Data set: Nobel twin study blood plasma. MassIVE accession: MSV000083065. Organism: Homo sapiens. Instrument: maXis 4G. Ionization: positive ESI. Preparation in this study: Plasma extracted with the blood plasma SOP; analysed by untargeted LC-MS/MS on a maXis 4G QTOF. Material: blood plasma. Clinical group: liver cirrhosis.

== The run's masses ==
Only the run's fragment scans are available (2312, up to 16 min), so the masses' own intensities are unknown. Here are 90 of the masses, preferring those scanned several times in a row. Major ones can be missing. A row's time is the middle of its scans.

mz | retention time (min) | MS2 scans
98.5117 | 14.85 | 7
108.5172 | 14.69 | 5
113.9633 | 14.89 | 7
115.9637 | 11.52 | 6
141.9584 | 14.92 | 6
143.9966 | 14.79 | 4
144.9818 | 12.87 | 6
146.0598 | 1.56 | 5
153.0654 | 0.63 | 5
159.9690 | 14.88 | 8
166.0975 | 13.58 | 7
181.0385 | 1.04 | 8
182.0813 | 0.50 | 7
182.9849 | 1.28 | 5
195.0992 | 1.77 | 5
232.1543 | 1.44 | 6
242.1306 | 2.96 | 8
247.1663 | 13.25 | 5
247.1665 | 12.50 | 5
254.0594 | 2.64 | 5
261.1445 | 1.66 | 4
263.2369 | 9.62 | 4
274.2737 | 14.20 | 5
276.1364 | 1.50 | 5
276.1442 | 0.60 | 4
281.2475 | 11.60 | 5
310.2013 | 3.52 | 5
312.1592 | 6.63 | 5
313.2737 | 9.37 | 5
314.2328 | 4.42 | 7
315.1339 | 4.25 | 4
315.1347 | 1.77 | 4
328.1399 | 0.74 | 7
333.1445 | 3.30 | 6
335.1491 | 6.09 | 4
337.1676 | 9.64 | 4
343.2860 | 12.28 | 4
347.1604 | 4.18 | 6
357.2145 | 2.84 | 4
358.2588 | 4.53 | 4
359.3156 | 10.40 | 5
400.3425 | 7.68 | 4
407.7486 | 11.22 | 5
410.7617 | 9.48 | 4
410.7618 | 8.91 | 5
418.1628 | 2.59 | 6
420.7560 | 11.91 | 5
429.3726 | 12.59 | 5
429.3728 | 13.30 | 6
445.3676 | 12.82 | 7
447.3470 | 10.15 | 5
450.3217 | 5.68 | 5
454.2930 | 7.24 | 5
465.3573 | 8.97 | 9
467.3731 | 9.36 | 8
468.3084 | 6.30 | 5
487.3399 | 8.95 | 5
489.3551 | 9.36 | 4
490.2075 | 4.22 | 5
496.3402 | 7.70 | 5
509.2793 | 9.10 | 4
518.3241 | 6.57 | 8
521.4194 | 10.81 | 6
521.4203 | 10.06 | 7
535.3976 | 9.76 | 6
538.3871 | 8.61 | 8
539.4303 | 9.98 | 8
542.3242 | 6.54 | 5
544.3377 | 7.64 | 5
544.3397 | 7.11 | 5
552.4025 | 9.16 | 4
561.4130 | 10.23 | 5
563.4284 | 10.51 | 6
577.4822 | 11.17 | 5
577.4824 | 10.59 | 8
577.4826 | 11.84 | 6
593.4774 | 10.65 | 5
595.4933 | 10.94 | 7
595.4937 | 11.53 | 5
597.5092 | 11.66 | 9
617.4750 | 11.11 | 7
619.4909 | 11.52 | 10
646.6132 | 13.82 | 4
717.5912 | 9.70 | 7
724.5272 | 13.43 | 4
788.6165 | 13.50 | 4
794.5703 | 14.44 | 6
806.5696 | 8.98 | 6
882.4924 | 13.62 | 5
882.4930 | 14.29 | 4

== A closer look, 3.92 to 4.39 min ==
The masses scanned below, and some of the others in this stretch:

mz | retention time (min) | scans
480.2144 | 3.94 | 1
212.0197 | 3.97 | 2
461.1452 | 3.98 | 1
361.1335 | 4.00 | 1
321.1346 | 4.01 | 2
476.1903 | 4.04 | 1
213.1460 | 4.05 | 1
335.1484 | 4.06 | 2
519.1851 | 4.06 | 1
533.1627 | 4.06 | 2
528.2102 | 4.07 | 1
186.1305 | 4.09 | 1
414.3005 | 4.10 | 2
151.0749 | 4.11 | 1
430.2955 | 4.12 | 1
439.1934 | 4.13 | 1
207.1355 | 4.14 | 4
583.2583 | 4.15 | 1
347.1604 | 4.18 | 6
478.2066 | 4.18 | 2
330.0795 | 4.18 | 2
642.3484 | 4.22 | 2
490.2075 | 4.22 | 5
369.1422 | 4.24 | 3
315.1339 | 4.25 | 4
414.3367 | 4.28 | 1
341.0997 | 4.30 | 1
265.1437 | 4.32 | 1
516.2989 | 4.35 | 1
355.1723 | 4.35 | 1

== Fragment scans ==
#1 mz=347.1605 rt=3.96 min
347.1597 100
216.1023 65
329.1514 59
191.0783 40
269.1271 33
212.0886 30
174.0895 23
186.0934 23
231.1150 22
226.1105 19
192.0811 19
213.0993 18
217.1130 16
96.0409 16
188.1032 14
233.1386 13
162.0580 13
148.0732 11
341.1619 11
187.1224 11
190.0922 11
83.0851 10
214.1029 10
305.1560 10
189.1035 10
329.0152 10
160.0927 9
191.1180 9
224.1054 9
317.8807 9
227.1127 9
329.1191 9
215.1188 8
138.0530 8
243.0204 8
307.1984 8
Ion formula probably C18H23N2O5+. A better scan would help confirm this.

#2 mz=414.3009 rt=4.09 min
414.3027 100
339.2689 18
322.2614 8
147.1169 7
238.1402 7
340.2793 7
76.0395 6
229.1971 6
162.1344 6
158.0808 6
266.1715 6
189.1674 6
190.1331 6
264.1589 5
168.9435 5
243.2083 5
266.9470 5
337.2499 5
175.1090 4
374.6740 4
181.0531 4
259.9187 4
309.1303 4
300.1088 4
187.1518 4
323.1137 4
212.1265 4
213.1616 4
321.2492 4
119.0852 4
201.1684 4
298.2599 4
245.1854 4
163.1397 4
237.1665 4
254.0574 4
Neutral losses: C2H5NO2 to 339.2689. Low-mass fragments fit 158.0808 C7H12NO3+, 147.1169 C11H15+, 119.0852 C9H11+, 76.0395 C2H6NO2+.

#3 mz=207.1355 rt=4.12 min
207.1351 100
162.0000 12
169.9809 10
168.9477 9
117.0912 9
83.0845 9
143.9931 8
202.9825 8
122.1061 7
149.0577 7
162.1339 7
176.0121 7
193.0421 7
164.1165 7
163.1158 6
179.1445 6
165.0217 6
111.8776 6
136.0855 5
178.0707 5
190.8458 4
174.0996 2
Ion formula probably C11H20NaO2+. This ion alone may not settle the call.

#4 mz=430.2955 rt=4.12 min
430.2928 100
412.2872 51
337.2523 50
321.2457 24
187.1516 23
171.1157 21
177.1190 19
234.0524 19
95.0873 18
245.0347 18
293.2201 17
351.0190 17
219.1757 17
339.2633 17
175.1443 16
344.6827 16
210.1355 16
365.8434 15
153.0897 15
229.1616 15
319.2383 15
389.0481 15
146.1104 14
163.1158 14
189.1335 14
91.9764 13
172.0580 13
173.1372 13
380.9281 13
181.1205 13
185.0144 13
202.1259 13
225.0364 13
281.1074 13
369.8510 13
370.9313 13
Peaks explained: 337.2523 C24H33O+, 171.1157 C13H15+. Ion formula probably C26H40NO4+. Much of the strong signal is not assigned to this ion.

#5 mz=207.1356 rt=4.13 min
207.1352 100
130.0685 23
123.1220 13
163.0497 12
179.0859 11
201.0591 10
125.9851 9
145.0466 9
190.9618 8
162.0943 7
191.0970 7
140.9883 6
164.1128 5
Ion formula probably C11H20NaO2+. This ion alone may not settle the call.

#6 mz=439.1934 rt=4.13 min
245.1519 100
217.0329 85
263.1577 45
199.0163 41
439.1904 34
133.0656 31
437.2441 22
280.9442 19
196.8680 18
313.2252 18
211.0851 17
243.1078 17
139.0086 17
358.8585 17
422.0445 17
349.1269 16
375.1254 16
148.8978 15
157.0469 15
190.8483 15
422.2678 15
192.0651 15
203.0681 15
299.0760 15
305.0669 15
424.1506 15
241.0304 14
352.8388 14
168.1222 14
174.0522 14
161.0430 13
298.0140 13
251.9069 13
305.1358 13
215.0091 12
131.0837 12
Ion formula probably C20H32NaO9+.

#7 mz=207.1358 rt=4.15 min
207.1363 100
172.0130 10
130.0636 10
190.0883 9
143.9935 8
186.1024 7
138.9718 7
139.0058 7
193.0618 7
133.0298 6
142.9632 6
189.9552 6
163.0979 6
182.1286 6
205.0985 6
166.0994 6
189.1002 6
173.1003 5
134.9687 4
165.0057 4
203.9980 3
Ion formula probably C11H20NaO2+. This ion alone may not settle the call.

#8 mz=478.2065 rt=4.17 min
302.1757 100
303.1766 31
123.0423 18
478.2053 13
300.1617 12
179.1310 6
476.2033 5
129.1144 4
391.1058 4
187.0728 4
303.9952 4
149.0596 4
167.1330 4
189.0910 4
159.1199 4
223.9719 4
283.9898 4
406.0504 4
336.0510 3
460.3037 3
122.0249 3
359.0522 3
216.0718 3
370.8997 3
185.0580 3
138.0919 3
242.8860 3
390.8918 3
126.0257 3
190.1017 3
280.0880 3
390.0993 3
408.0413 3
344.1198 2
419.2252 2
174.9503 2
Ion formula probably C24H32NO9+. A better scan would help confirm this.

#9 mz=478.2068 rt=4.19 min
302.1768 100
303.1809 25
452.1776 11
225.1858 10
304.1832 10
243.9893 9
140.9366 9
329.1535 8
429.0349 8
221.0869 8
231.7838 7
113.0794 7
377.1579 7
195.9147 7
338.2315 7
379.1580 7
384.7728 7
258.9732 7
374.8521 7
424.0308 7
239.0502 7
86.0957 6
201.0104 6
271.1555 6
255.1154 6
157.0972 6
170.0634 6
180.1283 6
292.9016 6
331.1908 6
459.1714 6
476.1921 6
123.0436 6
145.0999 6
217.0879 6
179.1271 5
Ion formula probably C24H32NO9+.

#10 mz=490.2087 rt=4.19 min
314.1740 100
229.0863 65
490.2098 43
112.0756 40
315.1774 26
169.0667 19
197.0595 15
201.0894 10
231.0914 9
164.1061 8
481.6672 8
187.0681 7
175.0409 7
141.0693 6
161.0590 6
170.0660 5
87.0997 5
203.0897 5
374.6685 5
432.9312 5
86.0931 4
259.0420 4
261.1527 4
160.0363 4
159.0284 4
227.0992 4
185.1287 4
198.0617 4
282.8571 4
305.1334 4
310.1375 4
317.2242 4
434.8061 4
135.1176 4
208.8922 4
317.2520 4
C25H32NO9+; most likely C25H31NO9 as [M+H]+. No structure assigned. Likely class: Organooxygen compounds.
Ranked candidates for C25H31NO9 [M+H]+:
COc1cc(C=CC=CC=CC(=O)N2CCCCC2)ccc1OC1OC(C(=O)O)C(O)C(O)C1O (in silico) (12%)
something else (88%)

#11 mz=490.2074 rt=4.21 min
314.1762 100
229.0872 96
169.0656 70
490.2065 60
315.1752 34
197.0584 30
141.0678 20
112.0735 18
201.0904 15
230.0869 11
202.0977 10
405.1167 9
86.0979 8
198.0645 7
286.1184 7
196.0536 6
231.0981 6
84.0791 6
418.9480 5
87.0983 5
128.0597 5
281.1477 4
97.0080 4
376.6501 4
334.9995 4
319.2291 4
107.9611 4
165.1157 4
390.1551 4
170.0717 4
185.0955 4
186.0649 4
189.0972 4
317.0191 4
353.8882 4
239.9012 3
Ion formula probably C25H32NO9+. A better scan would help confirm this.

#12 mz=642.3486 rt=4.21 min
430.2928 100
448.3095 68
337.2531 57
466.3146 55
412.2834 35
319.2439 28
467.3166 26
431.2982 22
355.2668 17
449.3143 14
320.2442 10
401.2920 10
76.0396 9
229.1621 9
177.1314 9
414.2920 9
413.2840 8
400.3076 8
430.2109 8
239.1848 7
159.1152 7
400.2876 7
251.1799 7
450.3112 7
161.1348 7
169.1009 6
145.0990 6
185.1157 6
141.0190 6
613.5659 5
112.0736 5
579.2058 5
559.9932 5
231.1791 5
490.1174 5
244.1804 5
Assigned ions: 466.3146 C26H44NO6+, 337.2531 C24H33O+. Tentatively CC(CCC(=O)NCC(=O)O)C1CCC2C3C(O)CC4CC(OC5OC(C(=O)O)C(O)C(O)C5O)CCC4(C)C3CC(O)C12C or a related isomer (C32H51NO12, [M+H]+). Likely class: Steroids and steroid derivatives.
Ranked candidates for C32H51NO12 [M+H]+:
CC(CCC(=O)NCC(=O)O)C1CCC2C3C(O)CC4CC(OC5OC(C(=O)O)C(O)C(O)C5O)CCC4(C)C3CC(O)C12C (26%)
CC(CCC(=O)NCC(=O)O)C1CCC2C3CCC4CC(OC5OC(C(=O)O)C(O)C(O)C5O)CC(O)C4(C)C3CC(O)C12C (8%)
something else (66%)

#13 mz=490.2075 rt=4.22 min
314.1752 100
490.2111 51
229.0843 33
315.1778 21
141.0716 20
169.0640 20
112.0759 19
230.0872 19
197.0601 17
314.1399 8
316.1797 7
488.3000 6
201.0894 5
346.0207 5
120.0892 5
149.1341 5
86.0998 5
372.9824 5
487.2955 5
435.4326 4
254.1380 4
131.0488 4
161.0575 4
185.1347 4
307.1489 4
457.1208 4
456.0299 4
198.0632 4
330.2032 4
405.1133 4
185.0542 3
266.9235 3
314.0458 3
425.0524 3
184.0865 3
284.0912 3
Neutral losses: C6H8O6 to 314.1752. Low-mass fragments fit 112.0759 C6H10NO+.

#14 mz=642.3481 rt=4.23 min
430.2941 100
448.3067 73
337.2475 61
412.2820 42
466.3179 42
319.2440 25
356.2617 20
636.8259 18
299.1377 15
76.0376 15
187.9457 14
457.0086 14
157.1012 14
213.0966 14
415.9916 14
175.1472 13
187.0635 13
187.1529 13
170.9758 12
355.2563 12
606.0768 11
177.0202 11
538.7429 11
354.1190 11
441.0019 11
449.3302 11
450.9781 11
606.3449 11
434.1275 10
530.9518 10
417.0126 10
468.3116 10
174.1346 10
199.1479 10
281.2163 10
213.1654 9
Assigned ions: 430.2941 C26H40NO4+, 213.0966 C7H17O7+, 157.1012 C12H13+. C32H52NO12+; most likely C32H51NO12 as [M+H]+. No structure assigned.

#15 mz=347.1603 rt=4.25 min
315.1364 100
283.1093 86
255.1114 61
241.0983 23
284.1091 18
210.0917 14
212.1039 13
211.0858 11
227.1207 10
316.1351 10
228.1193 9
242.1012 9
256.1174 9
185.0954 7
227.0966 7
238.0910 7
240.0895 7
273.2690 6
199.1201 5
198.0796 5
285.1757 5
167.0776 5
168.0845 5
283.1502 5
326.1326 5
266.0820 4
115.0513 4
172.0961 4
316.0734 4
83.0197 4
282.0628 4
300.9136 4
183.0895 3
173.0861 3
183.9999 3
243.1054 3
Ion formula probably C18H23N2O5+. A better scan would help confirm this.

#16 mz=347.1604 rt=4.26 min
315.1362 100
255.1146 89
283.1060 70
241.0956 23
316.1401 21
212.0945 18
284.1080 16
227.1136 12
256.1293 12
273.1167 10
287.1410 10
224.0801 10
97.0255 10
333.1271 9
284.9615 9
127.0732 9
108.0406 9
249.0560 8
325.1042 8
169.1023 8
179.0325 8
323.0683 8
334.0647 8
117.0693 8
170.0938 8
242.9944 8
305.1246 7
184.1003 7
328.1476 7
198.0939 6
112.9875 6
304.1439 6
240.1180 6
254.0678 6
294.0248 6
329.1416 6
C18H23N2O5+; most likely C18H22N2O5 as [M+H]+. No structure assigned.

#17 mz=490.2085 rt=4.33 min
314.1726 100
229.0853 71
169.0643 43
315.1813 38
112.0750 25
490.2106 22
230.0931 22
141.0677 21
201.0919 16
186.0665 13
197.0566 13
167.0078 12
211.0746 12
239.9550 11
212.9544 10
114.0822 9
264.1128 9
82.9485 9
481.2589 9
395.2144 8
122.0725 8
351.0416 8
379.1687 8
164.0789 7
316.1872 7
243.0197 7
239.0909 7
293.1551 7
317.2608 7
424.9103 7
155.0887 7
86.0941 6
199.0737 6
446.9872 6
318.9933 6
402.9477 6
Ion formula probably C25H32NO9+. A better scan would help confirm this.

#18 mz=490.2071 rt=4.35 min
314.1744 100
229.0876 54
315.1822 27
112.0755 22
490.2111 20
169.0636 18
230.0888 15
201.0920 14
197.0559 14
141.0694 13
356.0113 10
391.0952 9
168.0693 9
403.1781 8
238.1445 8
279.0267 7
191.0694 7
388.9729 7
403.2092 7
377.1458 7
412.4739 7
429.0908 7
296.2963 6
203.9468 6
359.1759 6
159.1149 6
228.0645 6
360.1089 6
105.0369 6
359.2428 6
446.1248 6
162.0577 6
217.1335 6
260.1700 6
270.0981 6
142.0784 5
Ion formula probably C25H32NO9+.

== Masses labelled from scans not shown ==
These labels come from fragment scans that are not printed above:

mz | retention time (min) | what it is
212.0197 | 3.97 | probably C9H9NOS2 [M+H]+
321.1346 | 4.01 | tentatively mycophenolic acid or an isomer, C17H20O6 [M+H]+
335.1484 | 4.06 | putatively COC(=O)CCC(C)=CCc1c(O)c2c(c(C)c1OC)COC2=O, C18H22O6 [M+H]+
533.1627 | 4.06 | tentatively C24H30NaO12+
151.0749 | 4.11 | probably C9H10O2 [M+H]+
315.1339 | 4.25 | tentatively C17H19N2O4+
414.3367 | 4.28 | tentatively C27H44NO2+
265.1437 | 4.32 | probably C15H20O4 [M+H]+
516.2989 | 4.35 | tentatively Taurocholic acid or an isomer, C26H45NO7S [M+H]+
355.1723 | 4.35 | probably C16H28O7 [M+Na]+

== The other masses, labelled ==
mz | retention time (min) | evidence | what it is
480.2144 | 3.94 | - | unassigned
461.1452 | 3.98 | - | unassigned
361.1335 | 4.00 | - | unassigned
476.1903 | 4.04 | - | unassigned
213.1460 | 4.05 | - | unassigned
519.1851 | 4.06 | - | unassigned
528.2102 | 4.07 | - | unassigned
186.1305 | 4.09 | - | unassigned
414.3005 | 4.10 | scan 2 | unassigned
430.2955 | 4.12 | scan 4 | tentatively C26H40NO4+ (the spectrum may be mixed)
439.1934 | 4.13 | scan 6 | tentatively C20H32NaO9+
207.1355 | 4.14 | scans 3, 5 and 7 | tentatively C11H20NaO2+
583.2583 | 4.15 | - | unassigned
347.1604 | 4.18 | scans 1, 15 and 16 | probably C18H22N2O5 [M+H]+
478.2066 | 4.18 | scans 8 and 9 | tentatively C24H32NO9+
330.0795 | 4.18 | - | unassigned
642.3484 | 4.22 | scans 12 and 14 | tentatively CC(CCC(=O)NCC(=O)O)C1CCC2C3C(O)CC4CC(OC5OC(C(=O)O)C(O)C(O)C5O)CCC4(C)C3CC(O)C12C or an isomer, C32H51NO12 [M+H]+
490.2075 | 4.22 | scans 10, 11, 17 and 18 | probably C25H31NO9 [M+H]+
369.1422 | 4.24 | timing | probably [M+Na]+ of the molecule that gives 347.1604 (C18H22N2O5)
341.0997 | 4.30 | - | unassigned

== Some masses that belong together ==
- At 4.18 min, 2 masses probably come from one molecule, C18H22N2O5: 347.1604 [M+H]+ and 369.1422 [M+Na]+.